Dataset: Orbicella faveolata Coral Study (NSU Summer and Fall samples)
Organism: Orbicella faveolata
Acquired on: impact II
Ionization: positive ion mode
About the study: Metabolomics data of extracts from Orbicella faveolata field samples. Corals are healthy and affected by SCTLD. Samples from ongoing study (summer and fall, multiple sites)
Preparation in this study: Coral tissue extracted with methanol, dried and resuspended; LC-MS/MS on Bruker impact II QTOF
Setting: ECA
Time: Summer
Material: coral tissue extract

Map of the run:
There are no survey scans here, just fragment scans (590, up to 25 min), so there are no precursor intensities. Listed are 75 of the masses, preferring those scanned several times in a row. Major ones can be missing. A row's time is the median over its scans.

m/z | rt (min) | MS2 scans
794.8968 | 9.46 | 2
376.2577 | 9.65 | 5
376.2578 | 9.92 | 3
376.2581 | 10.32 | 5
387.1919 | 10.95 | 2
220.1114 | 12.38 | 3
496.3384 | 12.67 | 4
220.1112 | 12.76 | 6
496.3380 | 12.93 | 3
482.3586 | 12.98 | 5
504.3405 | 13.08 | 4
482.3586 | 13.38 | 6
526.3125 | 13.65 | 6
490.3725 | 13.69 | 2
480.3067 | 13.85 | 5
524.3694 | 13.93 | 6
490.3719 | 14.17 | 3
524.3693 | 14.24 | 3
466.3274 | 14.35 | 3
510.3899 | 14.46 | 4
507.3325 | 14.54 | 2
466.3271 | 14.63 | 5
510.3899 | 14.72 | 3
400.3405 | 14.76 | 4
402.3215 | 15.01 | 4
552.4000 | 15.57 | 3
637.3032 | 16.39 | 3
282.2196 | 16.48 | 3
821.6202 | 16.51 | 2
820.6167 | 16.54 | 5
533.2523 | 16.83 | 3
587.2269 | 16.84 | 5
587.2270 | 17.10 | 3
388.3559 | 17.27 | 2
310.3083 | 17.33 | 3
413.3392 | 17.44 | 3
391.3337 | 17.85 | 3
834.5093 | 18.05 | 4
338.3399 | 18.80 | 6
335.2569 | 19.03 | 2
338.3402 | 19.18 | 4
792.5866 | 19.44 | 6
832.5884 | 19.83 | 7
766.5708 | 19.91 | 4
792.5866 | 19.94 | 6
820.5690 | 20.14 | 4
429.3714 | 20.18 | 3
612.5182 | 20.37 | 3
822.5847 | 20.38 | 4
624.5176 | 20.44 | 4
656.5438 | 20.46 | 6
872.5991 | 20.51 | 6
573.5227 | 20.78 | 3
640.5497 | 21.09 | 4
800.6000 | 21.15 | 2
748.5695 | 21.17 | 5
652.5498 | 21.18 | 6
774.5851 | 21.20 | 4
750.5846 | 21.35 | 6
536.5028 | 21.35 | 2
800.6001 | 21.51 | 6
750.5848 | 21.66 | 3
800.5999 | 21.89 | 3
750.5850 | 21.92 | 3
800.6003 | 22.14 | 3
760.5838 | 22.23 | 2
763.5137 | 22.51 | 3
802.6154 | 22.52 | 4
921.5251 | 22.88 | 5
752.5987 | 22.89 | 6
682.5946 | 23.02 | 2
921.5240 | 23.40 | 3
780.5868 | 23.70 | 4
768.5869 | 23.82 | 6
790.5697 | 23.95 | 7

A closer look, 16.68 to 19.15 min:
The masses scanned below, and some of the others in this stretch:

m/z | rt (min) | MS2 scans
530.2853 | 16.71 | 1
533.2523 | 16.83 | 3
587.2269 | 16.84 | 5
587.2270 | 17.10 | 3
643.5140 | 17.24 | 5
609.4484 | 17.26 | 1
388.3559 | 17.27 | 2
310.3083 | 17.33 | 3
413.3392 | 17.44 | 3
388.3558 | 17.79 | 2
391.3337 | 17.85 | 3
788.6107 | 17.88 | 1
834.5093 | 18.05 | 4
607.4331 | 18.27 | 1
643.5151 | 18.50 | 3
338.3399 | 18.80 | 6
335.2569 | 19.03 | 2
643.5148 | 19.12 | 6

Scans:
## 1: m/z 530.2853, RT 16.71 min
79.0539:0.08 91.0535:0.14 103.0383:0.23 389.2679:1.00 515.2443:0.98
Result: Neutral losses: C2H8NO4P to 389.2679. Fragments with one fitting formula: 103.0383 C4H7O3+, 91.0535 C7H7+, 79.0539 C6H7+.

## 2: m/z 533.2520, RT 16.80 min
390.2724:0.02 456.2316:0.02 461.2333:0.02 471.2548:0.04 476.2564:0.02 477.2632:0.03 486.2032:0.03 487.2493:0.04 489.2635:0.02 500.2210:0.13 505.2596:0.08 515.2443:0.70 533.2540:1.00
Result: Likely formula C33H32N4O3 ([M+H]+, ion C33H33N4O3+). Likely class: Tetrapyrroles and derivatives.
Peak formulas, by exact mass:
  533.2540 C33H33N4O3+ precursor
  515.2443 C33H31N4O2+
  505.2596 C32H33N4O2+
  500.2210 C32H28N4O2+•
  487.2493 C32H31N4O+
  471.2548 C32H31N4+

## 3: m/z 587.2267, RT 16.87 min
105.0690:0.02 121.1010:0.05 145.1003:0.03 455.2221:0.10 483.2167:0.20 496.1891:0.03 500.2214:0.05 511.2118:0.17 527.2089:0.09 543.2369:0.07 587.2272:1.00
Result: Tentative formulas, best first: C34H35O9+, score 0.23. Neutral losses: CO2 to 543.2369. Fragments with one fitting formula: 145.1003 C11H13+, 121.1010 C9H13+, 105.0690 C8H9+.

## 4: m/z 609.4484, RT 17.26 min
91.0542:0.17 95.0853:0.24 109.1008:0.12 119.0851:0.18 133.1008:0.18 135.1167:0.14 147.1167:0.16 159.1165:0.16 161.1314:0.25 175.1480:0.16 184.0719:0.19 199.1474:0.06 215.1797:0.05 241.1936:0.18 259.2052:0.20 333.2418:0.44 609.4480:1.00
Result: Tentative formulas, best first: C32H66O8P+, score 0.57; C39H61O5+, score 0.19; C34H61N2O7+, score 0.08. The first would be C32H65O8P as [M+H]+. Under C32H66O8P+: fragment formulas: 333.2418 C21H33O3+, 259.2052 C18H27O+, 241.1936 C18H25+, 215.1797 C16H23+, 199.1474 C15H19+, 175.1480 C13H19+, 161.1314 C12H17+, 159.1165 C12H15+, 147.1167 C11H15+, 135.1167 C10H15+, 133.1008 C10H13+, 119.0851 C9H11+, 109.1008 C8H13+, 95.0853 C7H11+, 91.0542 C7H7+.

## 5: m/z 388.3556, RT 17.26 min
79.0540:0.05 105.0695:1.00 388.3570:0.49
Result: Tentative composition C26H46NO+.
Peak formulas, by exact mass:
  388.3570 C26H46NO+ precursor
  105.0695 C8H9+
  79.0540 C6H7+

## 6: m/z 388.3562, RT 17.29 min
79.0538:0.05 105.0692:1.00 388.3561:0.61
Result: Tentative composition C26H46NO+.
Peak formulas, by exact mass:
  388.3561 C26H46NO+ precursor
  105.0692 C8H9+
  79.0538 C6H7+

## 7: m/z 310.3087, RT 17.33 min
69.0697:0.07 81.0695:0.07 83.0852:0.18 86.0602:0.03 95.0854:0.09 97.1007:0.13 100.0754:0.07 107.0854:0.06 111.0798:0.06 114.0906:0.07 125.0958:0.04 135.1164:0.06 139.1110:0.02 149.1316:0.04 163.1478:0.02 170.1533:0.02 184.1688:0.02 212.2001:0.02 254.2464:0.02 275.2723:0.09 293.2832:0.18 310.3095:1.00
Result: Likely formula C20H39NO ([M+H]+, ion C20H40NO+).
Peak formulas, by exact mass:
  310.3095 C20H40NO+ precursor
  293.2832 C20H37O+
  275.2723 C20H35+
  254.2464 C16H32NO+
  212.2001 C13H26NO+
  184.1688 C11H22NO+
  170.1533 C10H20NO+
  163.1478 C12H19+
  149.1316 C11H17+
  139.1110 C9H15O+
  135.1164 C10H15+
  125.0958 C8H13O+
  114.0906 C6H12NO+
  111.0798 C7H11O+
  107.0854 C8H11+
  100.0754 C5H10NO+
  97.1007 C7H13+
  95.0854 C7H11+
  86.0602 C4H8NO+
  83.0852 C6H11+
  81.0695 C6H9+
  69.0697 C5H9+

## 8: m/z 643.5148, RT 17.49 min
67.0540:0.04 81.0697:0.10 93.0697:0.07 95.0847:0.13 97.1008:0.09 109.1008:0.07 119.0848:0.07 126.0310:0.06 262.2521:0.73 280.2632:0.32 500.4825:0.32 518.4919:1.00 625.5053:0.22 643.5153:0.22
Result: Likely formula C36H71N2O5P ([M+H]+, ion C36H72N2O5P+).
Candidates for C36H71N2O5P [M+H]+, with the chance of each:
  CCCCCCCCCC=CCCC=CC(O)C(COP(=O)(O)CCN)NC(=O)CCCCCCCCCCCCCCC: 0.57
  none of these: 0.43
Peak formulas, by exact mass:
  643.5153 C36H72N2O5P+ precursor
  625.5053 C36H70N2O4P+
  518.4919 C34H64NO2+
  500.4825 C34H62NO+
  280.2632 C18H34NO+
  262.2521 C18H32N+
  126.0310 C2H9NO3P+
  119.0848 C9H11+
  109.1008 C8H13+
  97.1008 C7H13+
  95.0847 C7H11+
  93.0697 C7H9+
  81.0697 C6H9+

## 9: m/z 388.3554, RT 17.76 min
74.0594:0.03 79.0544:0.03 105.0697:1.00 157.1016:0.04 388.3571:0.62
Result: Tentative composition C26H46NO+.
Peak formulas, by exact mass:
  388.3571 C26H46NO+ precursor
  157.1016 C12H13+
  105.0697 C8H9+

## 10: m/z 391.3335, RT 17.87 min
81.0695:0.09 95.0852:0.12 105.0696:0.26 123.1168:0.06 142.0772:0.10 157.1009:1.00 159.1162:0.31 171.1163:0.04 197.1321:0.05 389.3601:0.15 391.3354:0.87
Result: Tentative formulas, best first: C22H48O3P+, score 0.50; C29H43+, score 0.40. Fragments with one fitting formula: 159.1162 C12H15+, 157.1009 C12H13+, 123.1168 C9H15+, 105.0696 C8H9+, 95.0852 C7H11+, 81.0695 C6H9+.

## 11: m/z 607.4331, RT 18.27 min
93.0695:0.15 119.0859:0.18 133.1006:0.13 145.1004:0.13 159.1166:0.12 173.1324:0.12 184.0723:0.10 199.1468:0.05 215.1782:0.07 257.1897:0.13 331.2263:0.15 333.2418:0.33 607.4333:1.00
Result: Tentative composition C39H59O5+.
Peak formulas, by exact mass:
  607.4333 C39H59O5+ precursor
  333.2418 C21H33O3+
  331.2263 C21H31O3+
  257.1897 C18H25O+
  215.1782 C16H23+
  173.1324 C13H17+
  159.1166 C12H15+
  145.1004 C11H13+
  133.1006 C10H13+
  119.0859 C9H11+
  93.0695 C7H9+

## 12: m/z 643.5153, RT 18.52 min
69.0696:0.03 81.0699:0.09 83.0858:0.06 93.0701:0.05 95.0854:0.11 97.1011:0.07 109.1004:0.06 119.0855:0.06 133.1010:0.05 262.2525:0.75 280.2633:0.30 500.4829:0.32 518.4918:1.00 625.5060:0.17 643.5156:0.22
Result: Likely formula C36H71N2O5P ([M+H]+, ion C36H72N2O5P+).
Candidates for C36H71N2O5P [M+H]+, with the chance of each:
  CCCCCCCCCC=CCCC=CC(O)C(COP(=O)(O)CCN)NC(=O)CCCCCCCCCCCCCCC: 0.57
  none of these: 0.43
Peak formulas, by exact mass:
  643.5156 C36H72N2O5P+ precursor
  625.5060 C36H70N2O4P+
  518.4918 C34H64NO2+
  500.4829 C34H62NO+
  280.2633 C18H34NO+
  262.2525 C18H32N+
  133.1010 C10H13+
  119.0855 C9H11+
  109.1004 C8H13+
  97.1011 C7H13+
  95.0854 C7H11+
  93.0701 C7H9+
  83.0858 C6H11+
  81.0699 C6H9+

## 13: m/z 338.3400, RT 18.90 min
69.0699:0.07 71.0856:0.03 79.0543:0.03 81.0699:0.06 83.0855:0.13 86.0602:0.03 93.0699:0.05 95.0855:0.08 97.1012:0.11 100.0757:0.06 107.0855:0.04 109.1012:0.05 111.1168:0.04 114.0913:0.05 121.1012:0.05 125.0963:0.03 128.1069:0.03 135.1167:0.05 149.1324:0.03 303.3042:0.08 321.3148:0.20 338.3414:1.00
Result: Likely formula C22H43NO ([M+H]+, ion C22H44NO+). Likely class: Fatty Acyls.
Peak formulas, by exact mass:
  338.3414 C22H44NO+ precursor
  321.3148 C22H41O+
  303.3042 C22H39+
  149.1324 C11H17+
  135.1167 C10H15+
  128.1069 C7H14NO+
  125.0963 C8H13O+
  121.1012 C9H13+
  114.0913 C6H12NO+
  111.1168 C8H15+
  109.1012 C8H13+
  107.0855 C8H11+
  100.0757 C5H10NO+
  97.1012 C7H13+
  95.0855 C7H11+
  93.0699 C7H9+
  86.0602 C4H8NO+
  83.0855 C6H11+
  81.0699 C6H9+
  79.0543 C6H7+
  71.0856 C5H11+
  69.0699 C5H9+

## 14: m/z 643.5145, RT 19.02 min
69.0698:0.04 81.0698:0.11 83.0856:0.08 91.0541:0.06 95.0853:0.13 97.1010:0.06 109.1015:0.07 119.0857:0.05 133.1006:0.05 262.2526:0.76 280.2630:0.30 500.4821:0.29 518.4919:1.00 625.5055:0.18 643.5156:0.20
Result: Likely formula C36H71N2O5P ([M+H]+, ion C36H72N2O5P+).
Candidates for C36H71N2O5P [M+H]+, with the chance of each:
  CCCCCCCCCC=CCCC=CC(O)C(COP(=O)(O)CCN)NC(=O)CCCCCCCCCCCCCCC: 0.57
  none of these: 0.43
Peak formulas, by exact mass:
  643.5156 C36H72N2O5P+ precursor
  625.5055 C36H70N2O4P+
  518.4919 C34H64NO2+
  500.4821 C34H62NO+
  280.2630 C18H34NO+
  262.2526 C18H32N+
  133.1006 C10H13+
  119.0857 C9H11+
  109.1015 C8H13+
  97.1010 C7H13+
  95.0853 C7H11+
  91.0541 C7H7+
  83.0856 C6H11+
  81.0698 C6H9+
  69.0698 C5H9+

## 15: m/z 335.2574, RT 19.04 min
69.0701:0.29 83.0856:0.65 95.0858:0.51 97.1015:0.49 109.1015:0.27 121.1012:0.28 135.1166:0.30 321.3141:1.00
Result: The ion is C21H35O3+. This scan alone may not settle the call.
Candidates for C21H34O3 [M+H]+, with the chance of each:
  3-[(Z)-hexadec-7-enyl]-4-methylfuran-2,5-dione, CCCCCCCCC=CCCCCCCC1=C(C)C(=O)OC1=O: 0.06
  CCCC(C)CC(C)CC(C)C=C(C)c1oc(=O)c(C)c(O)c1C: 0.05
  none of these: 0.89
Peak formulas, by exact mass:
  135.1166 C10H15+
  121.1012 C9H13+
  109.1015 C8H13+
  97.1015 C7H13+
  95.0858 C7H11+
  83.0856 C6H11+
  69.0701 C5H9+

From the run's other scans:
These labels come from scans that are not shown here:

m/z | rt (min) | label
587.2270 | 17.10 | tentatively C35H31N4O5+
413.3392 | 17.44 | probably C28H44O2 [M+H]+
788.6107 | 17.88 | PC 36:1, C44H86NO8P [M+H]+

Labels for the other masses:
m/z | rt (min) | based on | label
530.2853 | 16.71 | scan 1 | unknown
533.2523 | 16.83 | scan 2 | probably C33H32N4O3 [M+H]+
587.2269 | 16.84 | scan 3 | unknown
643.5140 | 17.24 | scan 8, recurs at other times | probably C36H71N2O5P [M+H]+ (perhaps background, or a peak's tail)
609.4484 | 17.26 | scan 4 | unknown
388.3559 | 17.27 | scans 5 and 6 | tentatively C26H46NO+
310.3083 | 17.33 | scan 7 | probably C20H39NO [M+H]+
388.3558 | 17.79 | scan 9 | tentatively C26H46NO+
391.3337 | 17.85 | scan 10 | unknown
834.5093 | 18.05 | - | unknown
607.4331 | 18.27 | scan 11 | tentatively C39H59O5+
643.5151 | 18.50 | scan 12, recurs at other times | probably C36H71N2O5P [M+H]+ (perhaps background, or a peak's tail)
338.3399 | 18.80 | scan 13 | probably C22H43NO [M+H]+
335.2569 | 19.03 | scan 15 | probably C21H35O3+
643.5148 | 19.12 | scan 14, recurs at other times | probably C36H71N2O5P [M+H]+ (perhaps background, or a peak's tail)